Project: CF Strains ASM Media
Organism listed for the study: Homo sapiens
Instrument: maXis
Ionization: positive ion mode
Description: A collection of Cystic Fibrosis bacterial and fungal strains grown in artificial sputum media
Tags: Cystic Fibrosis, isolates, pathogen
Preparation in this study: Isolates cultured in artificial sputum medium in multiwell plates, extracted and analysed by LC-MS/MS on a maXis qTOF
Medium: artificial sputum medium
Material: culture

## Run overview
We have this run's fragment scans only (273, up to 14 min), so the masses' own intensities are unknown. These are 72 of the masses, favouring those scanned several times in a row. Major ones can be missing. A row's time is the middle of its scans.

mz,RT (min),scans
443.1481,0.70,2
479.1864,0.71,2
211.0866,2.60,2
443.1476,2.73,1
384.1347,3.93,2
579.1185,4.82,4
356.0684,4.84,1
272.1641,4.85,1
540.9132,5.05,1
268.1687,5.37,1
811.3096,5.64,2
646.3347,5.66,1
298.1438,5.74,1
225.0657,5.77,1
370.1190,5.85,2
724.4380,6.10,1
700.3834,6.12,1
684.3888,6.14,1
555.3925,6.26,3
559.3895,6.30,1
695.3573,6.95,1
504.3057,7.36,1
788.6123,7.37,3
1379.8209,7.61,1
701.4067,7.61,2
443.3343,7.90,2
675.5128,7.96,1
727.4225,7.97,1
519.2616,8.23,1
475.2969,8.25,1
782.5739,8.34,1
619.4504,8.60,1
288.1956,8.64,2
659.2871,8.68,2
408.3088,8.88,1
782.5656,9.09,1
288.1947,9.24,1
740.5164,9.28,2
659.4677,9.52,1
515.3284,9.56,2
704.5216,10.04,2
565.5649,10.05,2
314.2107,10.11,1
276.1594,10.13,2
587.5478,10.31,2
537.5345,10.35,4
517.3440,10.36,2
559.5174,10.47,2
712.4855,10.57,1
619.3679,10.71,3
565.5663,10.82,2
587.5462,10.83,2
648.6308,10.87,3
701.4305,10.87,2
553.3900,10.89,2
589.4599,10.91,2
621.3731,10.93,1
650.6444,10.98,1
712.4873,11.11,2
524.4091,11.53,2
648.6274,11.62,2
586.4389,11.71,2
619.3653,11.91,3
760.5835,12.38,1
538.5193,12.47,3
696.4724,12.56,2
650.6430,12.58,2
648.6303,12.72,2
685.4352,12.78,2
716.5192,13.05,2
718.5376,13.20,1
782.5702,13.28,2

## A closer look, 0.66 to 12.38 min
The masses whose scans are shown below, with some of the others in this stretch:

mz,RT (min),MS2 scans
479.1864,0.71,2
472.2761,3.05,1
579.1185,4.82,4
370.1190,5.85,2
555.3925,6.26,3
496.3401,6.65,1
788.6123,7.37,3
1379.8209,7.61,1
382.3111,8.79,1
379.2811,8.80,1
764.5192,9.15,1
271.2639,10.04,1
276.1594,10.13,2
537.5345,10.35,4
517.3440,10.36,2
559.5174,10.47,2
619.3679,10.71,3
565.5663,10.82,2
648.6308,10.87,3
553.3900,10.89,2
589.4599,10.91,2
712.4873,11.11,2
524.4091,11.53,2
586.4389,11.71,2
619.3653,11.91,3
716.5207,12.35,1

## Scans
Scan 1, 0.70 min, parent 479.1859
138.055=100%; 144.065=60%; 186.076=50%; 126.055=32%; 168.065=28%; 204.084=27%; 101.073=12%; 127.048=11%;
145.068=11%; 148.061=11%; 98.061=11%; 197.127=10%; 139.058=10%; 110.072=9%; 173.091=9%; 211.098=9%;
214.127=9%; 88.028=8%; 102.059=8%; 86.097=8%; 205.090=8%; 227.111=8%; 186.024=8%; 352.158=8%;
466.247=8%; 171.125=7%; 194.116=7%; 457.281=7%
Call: The ion is C19H31N2O12+. (p = 0.95).
Chance of each structure:
- (NAG)(NAM)-None, CC(=O)NC1C(OC2C(CO)OC(O)C(NC(C)=O)C2OC(C)C(=O)O)OC(CO)C(O)C1O as [M+H-H2O]+: 0.07
- (NAG)(anNAM)-None, CC(=O)NC1C(OC2C3COC(O3)C(NC(C)=O)C2OC(C)C(=O)O)OC(CO)C(O)C1O as [M+H]+: 0.06
- other: 0.87
Fragment ions:
- 86.097: C5H12N+
- 98.061: C5H8NO+
- 126.055: C6H8NO2+
- 138.055: C7H8NO2+
- 144.065: C6H10NO3+
- 148.061: C5H10NO4+
- 168.065: C8H10NO3+
- 173.091: C7H13N2O3+
- 186.024: C3H8NO8+
- 186.076: C8H12NO4+
- 194.116: C11H16NO2+
- 197.127: C10H17N2O2+
- 211.098: C11H15O4+
- 227.111: C8H19O7+
- 352.158: C14H26NO9+

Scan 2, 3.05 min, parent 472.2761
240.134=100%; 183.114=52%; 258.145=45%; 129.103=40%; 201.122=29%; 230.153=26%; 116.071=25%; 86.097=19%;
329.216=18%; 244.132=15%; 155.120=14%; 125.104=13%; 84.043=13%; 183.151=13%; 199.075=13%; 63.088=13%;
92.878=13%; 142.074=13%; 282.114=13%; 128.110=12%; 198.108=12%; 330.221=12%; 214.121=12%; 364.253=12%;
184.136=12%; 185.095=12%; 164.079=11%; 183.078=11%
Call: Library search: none. No confident formula. By mass alone: 116.071 C5H10NO2+, 86.097 C5H12N+.

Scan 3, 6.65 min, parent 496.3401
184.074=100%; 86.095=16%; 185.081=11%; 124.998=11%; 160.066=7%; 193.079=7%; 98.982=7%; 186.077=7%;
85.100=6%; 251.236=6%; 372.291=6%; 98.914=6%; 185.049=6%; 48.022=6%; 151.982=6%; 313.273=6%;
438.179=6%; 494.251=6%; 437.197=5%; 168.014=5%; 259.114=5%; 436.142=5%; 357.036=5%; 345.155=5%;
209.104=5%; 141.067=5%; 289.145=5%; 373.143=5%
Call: The ion is C24H51NO7P+. (p = 1.00). Class: Glycerophospholipids.
Fragment ions:
- 85.100: C6H13+
- 86.095: C5H12N+
- 141.067: C4H14O3P+
- 184.074: C5H15NO4P+
- 185.081: C9H13O4+
- 186.077: C8H12NO4+
- 251.236: C17H31O+
- 313.273: C19H37O3+

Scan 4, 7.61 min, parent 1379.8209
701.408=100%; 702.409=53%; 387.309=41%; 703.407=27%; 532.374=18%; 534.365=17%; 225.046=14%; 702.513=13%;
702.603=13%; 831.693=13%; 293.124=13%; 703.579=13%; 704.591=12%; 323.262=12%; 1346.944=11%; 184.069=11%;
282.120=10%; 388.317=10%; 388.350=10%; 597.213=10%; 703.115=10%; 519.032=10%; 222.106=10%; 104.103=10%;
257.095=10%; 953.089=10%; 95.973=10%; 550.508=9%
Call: The ion is C68H124NaO26+. This ion alone may not settle the call. Some main peaks are unassigned, so the spectrum may be mixed.

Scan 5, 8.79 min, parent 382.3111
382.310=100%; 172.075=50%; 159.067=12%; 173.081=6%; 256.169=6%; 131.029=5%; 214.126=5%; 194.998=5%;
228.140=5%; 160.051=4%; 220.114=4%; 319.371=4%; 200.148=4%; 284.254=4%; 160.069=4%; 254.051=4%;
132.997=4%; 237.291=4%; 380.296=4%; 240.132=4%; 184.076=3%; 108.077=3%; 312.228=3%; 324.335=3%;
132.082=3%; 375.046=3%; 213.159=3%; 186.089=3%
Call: The ion is C26H40NO+. (p = 0.94). Class: Quinolines and derivatives.
Fragment ions:
- 132.082: C9H10N+
- 172.075: C11H10NO+
- 184.076: C12H10NO+
- 256.169: C17H22NO+
- 382.310: C26H40NO+ (precursor)

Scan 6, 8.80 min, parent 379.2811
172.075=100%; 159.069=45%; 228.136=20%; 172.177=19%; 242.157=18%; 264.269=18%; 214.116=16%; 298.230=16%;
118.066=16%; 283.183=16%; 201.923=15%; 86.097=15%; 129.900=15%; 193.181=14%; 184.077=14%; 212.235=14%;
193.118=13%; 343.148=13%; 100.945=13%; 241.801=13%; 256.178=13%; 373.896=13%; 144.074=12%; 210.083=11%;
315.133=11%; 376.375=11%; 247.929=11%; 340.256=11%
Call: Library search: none. No confident formula. By mass alone: 118.066 C8H8N+, 86.097 C5H12N+.

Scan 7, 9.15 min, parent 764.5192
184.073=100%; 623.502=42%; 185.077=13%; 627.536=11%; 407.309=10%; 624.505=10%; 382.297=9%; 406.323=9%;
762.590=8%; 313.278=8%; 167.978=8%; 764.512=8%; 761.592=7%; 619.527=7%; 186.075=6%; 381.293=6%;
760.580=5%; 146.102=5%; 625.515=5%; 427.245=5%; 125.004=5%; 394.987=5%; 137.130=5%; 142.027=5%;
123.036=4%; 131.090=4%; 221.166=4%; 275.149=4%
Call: The ion is C43H75NO8P+. (p = 0.99). Class: Glycerophospholipids.
Fragment ions:
- 142.027: C2H9NO4P+
- 184.073: C5H15NO4P+
- 382.297: C22H40NO4+
- 619.527: C39H71O5+
- 627.536: C41H71O4+

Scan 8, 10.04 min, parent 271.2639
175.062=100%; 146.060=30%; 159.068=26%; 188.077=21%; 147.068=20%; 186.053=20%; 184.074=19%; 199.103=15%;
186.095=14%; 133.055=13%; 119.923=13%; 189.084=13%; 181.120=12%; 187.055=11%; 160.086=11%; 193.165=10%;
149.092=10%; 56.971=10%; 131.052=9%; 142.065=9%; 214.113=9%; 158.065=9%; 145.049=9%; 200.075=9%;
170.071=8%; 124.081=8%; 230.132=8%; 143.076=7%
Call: Best ion formula, uncertain: C17H35O2+. Some main peaks are unassigned, so the spectrum may be mixed.

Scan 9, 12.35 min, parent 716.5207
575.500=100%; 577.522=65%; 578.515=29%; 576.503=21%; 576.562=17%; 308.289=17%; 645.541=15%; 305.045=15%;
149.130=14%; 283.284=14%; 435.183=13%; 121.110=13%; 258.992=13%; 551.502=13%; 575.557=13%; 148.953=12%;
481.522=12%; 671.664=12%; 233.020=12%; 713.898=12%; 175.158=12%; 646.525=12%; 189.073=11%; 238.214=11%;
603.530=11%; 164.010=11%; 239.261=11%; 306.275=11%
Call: Best ion formula, uncertain: C39H75NO8P+. (p = 0.88). Class: Glycerophospholipids.
Fragment ions:
- 164.010: C4H7NO4P+
- 233.020: C8H10O6P+
- 551.502: C35H67O4+
- 575.500: C37H67O4+
- 577.522: C37H69O4+
- 578.515: C36H68NO4+

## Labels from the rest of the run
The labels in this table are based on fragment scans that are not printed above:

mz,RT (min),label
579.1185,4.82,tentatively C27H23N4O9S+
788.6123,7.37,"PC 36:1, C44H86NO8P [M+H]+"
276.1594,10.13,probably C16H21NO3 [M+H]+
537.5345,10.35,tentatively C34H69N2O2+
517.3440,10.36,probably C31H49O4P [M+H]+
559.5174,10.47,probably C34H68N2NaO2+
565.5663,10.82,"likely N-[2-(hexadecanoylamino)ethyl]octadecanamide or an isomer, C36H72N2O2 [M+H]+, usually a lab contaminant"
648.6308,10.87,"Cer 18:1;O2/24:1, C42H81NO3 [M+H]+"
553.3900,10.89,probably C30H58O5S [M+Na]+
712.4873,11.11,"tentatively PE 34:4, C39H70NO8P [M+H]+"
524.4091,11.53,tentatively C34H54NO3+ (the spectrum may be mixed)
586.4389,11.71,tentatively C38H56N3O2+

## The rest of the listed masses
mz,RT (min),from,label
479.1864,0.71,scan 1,C19H31N2O12+
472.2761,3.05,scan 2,no label
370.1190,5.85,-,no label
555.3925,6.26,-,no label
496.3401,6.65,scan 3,C24H51NO7P+
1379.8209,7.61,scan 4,probably C68H124NaO26+ (the spectrum may be mixed)
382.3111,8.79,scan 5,C26H40NO+
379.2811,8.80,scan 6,no label
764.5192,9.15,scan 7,C43H75NO8P+
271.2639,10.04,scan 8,tentatively C17H35O2+ (the spectrum may be mixed)
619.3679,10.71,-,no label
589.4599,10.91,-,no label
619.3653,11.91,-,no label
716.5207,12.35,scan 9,tentatively C39H75NO8P+